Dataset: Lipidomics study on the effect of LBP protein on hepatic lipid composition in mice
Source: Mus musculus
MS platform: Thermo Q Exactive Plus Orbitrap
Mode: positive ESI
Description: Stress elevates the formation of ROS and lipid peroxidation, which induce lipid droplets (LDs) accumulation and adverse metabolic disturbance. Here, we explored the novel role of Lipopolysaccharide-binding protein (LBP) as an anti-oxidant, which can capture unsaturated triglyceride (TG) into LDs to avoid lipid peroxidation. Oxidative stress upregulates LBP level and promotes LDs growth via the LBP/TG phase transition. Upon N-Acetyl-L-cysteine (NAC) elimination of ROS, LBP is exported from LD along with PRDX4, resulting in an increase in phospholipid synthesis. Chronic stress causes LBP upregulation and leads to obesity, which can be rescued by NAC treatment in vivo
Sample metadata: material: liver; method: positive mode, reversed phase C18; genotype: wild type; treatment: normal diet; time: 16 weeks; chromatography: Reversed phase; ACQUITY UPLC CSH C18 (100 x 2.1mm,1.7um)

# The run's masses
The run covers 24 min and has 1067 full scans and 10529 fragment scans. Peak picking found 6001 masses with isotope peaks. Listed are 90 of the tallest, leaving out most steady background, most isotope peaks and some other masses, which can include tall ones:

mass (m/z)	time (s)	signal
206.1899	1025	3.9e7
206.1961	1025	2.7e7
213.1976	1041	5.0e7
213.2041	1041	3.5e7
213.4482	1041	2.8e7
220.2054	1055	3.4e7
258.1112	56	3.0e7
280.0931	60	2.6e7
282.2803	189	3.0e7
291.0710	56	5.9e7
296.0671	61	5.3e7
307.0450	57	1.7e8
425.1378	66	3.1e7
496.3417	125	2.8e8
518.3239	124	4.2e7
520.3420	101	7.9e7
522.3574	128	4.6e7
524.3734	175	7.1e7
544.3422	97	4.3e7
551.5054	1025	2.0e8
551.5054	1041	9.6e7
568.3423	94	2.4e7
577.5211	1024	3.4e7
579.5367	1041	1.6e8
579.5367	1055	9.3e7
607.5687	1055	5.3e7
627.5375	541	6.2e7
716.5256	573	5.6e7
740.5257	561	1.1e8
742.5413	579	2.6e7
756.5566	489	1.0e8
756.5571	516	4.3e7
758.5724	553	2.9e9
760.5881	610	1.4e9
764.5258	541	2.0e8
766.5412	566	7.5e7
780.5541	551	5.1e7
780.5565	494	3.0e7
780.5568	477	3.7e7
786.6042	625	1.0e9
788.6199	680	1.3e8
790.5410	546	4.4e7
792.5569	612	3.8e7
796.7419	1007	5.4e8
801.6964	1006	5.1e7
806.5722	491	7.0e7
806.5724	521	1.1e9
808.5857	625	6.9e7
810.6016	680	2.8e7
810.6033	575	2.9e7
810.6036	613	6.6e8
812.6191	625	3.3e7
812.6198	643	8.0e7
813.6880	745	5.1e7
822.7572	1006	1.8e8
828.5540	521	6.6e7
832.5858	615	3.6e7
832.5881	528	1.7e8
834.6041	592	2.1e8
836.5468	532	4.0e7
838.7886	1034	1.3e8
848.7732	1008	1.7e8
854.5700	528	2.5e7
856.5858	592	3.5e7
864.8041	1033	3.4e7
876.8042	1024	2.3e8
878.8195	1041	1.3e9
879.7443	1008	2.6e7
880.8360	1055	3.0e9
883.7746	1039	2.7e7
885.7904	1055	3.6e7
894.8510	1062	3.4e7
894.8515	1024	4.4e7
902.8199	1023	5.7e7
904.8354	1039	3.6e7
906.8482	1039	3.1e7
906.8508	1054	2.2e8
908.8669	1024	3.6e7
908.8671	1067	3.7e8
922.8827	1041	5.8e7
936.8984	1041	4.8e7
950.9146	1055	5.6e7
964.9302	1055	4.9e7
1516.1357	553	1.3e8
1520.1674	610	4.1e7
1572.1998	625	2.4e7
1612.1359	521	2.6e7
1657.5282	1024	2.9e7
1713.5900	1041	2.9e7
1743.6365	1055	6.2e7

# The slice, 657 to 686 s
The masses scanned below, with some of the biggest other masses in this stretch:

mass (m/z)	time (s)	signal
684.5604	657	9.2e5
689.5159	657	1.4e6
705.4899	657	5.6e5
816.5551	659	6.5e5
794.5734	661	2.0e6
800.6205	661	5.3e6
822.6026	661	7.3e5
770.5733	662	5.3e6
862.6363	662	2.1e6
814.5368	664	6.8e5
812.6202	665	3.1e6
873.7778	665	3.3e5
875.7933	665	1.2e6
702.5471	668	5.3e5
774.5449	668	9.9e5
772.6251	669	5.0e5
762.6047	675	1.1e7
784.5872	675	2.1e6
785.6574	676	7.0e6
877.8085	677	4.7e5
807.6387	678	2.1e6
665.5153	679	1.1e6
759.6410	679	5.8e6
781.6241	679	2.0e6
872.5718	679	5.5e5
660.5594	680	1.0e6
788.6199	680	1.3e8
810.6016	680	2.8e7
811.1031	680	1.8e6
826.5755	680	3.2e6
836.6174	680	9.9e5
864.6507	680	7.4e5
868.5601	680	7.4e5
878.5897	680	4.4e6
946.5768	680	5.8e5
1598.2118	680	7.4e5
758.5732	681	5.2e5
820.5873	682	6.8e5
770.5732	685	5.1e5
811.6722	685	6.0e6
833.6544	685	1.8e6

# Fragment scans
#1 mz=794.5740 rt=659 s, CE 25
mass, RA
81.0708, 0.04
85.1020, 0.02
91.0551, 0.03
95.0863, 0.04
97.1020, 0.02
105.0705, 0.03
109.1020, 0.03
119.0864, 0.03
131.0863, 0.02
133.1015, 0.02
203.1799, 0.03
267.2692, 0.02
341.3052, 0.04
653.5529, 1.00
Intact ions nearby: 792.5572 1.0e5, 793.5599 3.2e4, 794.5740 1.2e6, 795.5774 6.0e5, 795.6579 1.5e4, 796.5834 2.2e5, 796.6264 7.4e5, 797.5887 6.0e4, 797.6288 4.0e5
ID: Fragments are those of a phosphatidylethanolamine. Mass fits PE 40:5, C45H80NO8P, as [M+H]+.
Peak assignments:
- 81.0708 C6H9+
- 95.0863 C7H11+

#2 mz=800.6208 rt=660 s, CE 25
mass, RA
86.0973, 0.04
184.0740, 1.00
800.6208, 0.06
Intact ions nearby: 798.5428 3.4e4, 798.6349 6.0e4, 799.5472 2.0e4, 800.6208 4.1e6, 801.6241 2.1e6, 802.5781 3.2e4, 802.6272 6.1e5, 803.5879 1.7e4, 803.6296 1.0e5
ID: Ion C45H87NO8P+, likely [M+H]+ of C45H86NO8P; structure open. Likely class: Glycerophospholipids.
Peak assignments:
- 184.0740 C5H15NO4P+
- 800.6208 C45H87NO8P+ precursor

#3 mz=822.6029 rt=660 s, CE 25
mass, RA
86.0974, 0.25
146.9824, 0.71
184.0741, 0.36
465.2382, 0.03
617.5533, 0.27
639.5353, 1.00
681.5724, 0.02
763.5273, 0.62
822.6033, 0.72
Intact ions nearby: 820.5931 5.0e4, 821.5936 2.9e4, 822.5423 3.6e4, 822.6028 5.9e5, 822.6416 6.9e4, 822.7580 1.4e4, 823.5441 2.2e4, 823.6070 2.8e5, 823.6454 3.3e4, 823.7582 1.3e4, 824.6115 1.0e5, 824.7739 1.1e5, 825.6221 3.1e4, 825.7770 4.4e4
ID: Elutes with scan 2, and together they fit one molecule, C45H86NO8P, as [M+H]+ there and [M+Na]+ here. So this ion is probably C45H86NNaO8P+.
Peak assignments:
- 86.0974 C5H12N+
- 146.9824 C2H5NaO4P+
- 822.6033 C45H86NNaO8P+ precursor

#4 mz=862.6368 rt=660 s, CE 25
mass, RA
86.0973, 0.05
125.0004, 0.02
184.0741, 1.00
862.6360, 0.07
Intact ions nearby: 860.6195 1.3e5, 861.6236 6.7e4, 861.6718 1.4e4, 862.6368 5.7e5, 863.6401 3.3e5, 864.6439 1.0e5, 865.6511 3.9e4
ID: Ion C50H89NO8P+, likely [M+H]+ of C50H88NO8P; structure open. Likely class: Glycerophospholipids.
Peak assignments:
- 86.0973 C5H12N+
- 184.0741 C5H15NO4P+
- 862.6360 C50H89NO8P+ precursor

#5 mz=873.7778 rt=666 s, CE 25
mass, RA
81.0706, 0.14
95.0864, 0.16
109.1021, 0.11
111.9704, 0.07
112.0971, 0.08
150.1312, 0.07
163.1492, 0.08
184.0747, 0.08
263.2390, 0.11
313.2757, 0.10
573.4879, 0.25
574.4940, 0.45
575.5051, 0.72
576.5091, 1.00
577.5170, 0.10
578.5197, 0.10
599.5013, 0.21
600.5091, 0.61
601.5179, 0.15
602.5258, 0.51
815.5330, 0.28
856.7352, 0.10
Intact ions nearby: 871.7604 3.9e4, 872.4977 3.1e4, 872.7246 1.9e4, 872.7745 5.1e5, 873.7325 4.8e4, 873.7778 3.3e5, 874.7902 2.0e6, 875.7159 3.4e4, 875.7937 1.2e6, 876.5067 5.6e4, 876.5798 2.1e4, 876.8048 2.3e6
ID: Composition C55H102NO6+; not identified further. What was isolated is the M+1 isotope of that ion.

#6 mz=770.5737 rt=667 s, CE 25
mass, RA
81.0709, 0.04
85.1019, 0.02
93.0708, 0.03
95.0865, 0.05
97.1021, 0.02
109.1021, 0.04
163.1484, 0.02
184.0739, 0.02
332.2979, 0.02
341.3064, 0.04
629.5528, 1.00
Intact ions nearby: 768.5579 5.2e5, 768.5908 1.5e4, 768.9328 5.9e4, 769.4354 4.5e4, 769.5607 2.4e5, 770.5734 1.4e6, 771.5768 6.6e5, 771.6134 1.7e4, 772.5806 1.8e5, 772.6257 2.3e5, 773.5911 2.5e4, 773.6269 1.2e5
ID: Level 3: PE 38:3 | C43H80NO8P | [M+H]+.
Peak assignments:
- 95.0865 C7H11+

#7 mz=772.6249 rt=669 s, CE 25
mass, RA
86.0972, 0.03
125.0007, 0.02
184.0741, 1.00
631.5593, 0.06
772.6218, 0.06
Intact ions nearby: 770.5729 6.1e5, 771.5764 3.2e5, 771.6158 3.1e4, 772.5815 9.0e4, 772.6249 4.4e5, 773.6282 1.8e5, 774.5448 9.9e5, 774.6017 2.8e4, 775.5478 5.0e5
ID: [M+H]+ of PC O-36:2, C44H86NO7P.
Peak assignments:
- 184.0741 C5H15NO4P+
- 772.6218 C44H87NO7P+ precursor

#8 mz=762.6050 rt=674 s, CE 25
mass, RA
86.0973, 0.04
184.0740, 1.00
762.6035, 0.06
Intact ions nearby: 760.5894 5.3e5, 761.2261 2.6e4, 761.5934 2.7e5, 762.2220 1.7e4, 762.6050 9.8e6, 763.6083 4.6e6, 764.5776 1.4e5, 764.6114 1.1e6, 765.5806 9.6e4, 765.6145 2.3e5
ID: [M+H]+ of PC 34:0, C42H84NO8P.
Peak assignments:
- 184.0740 C5H15NO4P+
- 762.6035 C42H85NO8P+ precursor

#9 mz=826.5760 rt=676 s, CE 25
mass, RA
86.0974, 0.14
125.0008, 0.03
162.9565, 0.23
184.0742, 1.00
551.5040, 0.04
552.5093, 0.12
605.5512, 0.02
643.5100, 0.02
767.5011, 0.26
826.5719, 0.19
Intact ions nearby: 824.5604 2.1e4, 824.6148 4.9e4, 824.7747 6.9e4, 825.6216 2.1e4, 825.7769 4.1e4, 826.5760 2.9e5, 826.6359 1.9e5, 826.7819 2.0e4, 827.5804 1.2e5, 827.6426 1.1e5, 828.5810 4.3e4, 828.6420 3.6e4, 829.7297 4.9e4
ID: [M+K]+ of PC 36:1, C44H86NO8P. Another ion of the same compound would help confirm this.
Peak assignments:
- 86.0974 C5H12N+
- 162.9565 C2H5KO4P+
- 826.5719 C44H86KNO8P+ precursor

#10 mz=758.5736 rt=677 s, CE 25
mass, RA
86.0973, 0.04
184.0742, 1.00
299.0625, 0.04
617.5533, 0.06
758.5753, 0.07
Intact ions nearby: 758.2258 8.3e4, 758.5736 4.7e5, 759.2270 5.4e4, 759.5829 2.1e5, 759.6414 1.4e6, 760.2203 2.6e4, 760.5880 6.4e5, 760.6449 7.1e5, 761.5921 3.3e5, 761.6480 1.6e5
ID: Composition C42H81NO8P+; not identified further. Likely class: Glycerophospholipids.
Peak assignments:
- 184.0742 C5H15NO4P+
- 617.5533 C40H73O4+ loss of C2H8NO4P
- 758.5753 C42H81NO8P+ precursor

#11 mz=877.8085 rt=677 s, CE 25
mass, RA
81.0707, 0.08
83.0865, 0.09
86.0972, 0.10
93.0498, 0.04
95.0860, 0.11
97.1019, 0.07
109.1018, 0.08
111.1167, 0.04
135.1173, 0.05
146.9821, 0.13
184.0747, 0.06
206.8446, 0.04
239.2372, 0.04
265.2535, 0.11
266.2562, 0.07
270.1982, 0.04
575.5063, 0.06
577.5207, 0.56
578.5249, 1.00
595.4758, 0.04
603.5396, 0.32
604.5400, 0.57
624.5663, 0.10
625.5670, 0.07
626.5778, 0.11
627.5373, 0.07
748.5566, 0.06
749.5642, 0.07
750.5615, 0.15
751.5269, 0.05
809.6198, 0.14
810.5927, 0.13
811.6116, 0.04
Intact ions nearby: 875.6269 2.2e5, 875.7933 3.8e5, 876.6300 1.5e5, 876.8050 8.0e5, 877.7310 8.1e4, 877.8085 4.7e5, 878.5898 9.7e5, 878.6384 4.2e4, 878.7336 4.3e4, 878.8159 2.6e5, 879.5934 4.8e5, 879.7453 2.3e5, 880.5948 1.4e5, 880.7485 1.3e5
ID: Composition C55H106NO6+; not identified further. What was isolated is the M+1 isotope of that ion.

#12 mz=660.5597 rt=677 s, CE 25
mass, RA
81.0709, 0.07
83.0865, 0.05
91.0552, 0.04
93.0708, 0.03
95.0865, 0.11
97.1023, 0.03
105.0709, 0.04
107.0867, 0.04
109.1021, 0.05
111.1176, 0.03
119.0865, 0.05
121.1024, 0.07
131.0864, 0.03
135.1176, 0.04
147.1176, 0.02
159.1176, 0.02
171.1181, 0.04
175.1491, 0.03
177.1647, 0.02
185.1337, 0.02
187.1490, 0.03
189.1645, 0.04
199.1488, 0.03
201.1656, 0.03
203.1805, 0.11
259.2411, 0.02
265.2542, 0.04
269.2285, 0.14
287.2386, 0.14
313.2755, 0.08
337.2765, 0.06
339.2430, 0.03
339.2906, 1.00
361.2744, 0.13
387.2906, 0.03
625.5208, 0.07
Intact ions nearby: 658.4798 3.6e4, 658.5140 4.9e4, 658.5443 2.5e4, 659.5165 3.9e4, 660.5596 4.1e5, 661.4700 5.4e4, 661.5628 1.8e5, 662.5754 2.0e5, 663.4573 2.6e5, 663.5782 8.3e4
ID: diacylglycerol; DG 18:1_20:4; C41H70O5; [M+NH4]+.
Peak assignments:
- 81.0709 C6H9+
- 83.0865 C6H11+
- 95.0865 C7H11+
- 109.1021 C8H13+
- 119.0865 C9H11+
- 121.1024 C9H13+
- 135.1176 C10H15+
- 171.1181 C13H15+
- 189.1645 C14H21+
- 203.1805 C15H23+
- 269.2285 C20H29+
- 287.2386 C20H31O+
- 313.2755 C19H37O3+
- 337.2765 C21H37O3+

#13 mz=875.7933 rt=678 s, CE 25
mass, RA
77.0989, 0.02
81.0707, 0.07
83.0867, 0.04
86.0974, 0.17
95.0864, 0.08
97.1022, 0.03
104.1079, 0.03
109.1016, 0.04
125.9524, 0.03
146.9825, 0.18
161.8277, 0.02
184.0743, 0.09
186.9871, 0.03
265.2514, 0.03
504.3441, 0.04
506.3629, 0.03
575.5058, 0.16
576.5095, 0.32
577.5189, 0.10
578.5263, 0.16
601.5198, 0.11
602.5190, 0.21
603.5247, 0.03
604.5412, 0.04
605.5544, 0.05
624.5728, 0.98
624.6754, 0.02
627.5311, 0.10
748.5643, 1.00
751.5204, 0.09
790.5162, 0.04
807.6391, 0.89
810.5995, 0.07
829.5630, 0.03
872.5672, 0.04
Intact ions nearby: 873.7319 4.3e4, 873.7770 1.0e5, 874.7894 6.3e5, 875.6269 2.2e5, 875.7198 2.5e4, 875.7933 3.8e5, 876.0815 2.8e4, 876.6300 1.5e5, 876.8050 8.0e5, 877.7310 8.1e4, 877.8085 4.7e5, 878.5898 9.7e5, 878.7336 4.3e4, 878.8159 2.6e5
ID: Composition C55H104NO6+; not identified further. What was isolated is the M+1 isotope of that ion.

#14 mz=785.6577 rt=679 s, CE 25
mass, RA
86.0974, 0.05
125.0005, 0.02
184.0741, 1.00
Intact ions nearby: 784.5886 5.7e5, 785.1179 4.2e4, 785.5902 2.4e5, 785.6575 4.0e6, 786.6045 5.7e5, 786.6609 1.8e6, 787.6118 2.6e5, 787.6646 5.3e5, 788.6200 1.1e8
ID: Ion C45H90N2O6P+, likely [M+H]+ of C45H89N2O6P; structure open.
Peak assignments:
- 86.0974 C5H12N+
- 184.0741 C5H15NO4P+

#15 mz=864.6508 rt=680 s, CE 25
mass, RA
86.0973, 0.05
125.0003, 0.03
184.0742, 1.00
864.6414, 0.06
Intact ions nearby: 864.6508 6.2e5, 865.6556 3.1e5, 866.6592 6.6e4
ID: Ion C50H91NO8P+, likely [M+H]+ of C50H90NO8P; structure open. Likely class: Glycerophospholipids.
Peak assignments:
- 86.0973 C5H12N+
- 184.0742 C5H15NO4P+

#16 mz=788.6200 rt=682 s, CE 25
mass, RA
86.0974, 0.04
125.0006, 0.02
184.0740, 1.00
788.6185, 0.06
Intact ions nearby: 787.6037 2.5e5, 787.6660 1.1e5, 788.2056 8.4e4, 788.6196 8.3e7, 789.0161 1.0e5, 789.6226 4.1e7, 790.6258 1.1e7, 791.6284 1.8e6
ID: Appears at about the same time as scan 9, and together they fit one molecule, C44H86NO8P, as [M+K]+ there and [M+H]+ here. So this ion is probably C44H87NO8P+.
Peak assignments:
- 184.0740 C5H15NO4P+
- 788.6185 C44H87NO8P+ precursor

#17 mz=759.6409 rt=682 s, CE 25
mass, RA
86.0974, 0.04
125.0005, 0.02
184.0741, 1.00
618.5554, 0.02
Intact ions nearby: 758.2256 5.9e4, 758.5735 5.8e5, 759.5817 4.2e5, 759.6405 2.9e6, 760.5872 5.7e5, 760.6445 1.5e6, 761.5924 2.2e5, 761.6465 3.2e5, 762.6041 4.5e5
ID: [M+H]+ of SM 38:1;O2, C43H87N2O6P.
Peak assignments:
- 184.0741 C5H15NO4P+

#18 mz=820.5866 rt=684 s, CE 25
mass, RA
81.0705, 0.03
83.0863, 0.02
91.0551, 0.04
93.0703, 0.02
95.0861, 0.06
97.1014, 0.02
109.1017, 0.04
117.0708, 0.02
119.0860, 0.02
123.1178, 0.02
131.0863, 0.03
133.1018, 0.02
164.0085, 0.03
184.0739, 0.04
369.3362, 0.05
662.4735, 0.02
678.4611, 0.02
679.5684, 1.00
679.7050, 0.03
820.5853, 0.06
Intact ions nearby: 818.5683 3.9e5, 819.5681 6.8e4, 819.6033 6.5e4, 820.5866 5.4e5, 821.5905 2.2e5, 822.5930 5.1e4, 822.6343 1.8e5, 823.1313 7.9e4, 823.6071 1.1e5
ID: phosphatidylethanolamine; PE 42:6; C47H82NO8P; [M+H]+. Sum composition; the individual chains are not resolved.
Peak assignments:
- 95.0861 C7H11+
- 109.1017 C8H13+
- 820.5853 C47H83NO8P+ precursor

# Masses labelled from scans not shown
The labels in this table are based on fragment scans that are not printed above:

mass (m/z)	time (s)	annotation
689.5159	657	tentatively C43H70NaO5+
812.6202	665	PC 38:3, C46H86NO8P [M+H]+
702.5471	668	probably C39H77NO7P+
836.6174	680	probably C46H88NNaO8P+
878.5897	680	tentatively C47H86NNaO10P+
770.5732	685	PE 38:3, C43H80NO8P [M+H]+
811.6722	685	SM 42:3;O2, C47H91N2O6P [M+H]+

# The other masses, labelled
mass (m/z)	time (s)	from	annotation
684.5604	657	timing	probably [M+NH4]+ of the molecule that gives 689.5159 (tentatively C43H70O5)
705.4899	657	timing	probably [M+K]+ of the molecule that gives 689.5159 (tentatively C43H70O5)
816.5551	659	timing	probably [M+Na]+ of the molecule that gives 794.5734 (PE 40:5)
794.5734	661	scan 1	PE 40:5, C45H80NO8P [M+H]+
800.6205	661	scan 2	probably C45H86NO8P [M+H]+
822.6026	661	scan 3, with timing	probably [M+Na]+ of the molecule that gives 800.6205 (C45H86NO8P)
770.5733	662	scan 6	PE 38:3, C43H80NO8P [M+H]+
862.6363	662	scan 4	probably C50H88NO8P [M+H]+
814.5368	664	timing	probably [M+2Na-H]+ of the molecule that gives 770.5733 (PE 38:3)
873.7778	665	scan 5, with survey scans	probably an isotope peak of 872.7744
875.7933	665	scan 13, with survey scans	probably an isotope peak of 874.7898
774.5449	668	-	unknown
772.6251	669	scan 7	PC O-36:2, C44H86NO7P [M+H]+
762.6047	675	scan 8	PC 34:0, C42H84NO8P [M+H]+
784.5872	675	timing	probably [M+Na]+ of the molecule that gives 762.6047 (PC 34:0)
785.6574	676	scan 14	probably C45H89N2O6P [M+H]+
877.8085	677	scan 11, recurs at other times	perhaps an isotope peak of C55H106NO6+ (perhaps background, or a peak's tail)
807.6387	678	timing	probably [M+Na]+ of the molecule that gives 785.6574 (C45H89N2O6P)
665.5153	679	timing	probably [M+Na]+ of the molecule that gives 660.5594 (DG 18:1_20:4)
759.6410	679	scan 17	SM 38:1;O2, C43H87N2O6P [M+H]+
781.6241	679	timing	probably [M+Na]+ of the molecule that gives 759.6410 (SM 38:1;O2)
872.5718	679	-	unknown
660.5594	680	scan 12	DG 18:1_20:4, C41H70O5 [M+NH4]+
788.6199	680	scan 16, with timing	probably [M+H]+ of the molecule that gives 826.5755 (likely PC 36:1)
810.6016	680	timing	probably [M+Na]+ of the molecule that gives 826.5755 (likely PC 36:1)
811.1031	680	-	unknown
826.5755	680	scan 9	likely PC 36:1, C44H86NO8P [M+K]+
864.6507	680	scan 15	probably C50H90NO8P [M+H]+
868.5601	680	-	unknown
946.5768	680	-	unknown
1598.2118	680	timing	probably [2M+Na]+ of the molecule that gives 826.5755 (likely PC 36:1)
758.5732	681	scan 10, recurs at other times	C42H81NO8P+ (perhaps background, or a peak's tail)
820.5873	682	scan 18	PE 42:6, C47H82NO8P [M+H]+
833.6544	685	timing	probably [M+Na]+ of the molecule that gives 811.6722 (SM 42:3;O2)

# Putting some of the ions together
- At 657 s, 3 masses probably come from one molecule, C43H70O5: 689.5159 [M+Na]+, 684.5604 [M+NH4]+ and 705.4899 [M+K]+.
- At 661 s, 2 masses probably come from one molecule, PE 40:5 (C45H80NO8P): 794.5734 [M+H]+ and 816.5551 [M+Na]+.
- At 661 s, 2 masses probably come from one molecule, C45H86NO8P: 800.6205 [M+H]+ and 822.6026 [M+Na]+.
- At 662 s, 2 masses probably come from one molecule, PE 38:3 (C43H80NO8P): 770.5733 [M+H]+ and 814.5368 [M+2Na-H]+.
- At 675 s, 2 masses probably come from one molecule, PC 34:0 (C42H84NO8P): 762.6047 [M+H]+ and 784.5872 [M+Na]+.
- At 676 s, 2 masses probably come from one molecule, C45H89N2O6P: 785.6574 [M+H]+ and 807.6387 [M+Na]+.
- At 679 s, 2 masses probably come from one molecule, SM 38:1;O2 (C43H87N2O6P): 759.6410 [M+H]+ and 781.6241 [M+Na]+.
- At 680 s, 4 masses probably come from one molecule, likely PC 36:1 (C44H86NO8P): 826.5755 [M+K]+, 788.6199 [M+H]+, 810.6016 [M+Na]+ and 1598.2118 [2M+Na]+.
- At 680 s, 2 masses probably come from one molecule, DG 18:1_20:4 (C41H70O5): 660.5594 [M+NH4]+ and 665.5153 [M+Na]+.
- At 685 s, 2 masses probably come from one molecule, SM 42:3;O2 (C47H91N2O6P): 811.6722 [M+H]+ and 833.6544 [M+Na]+.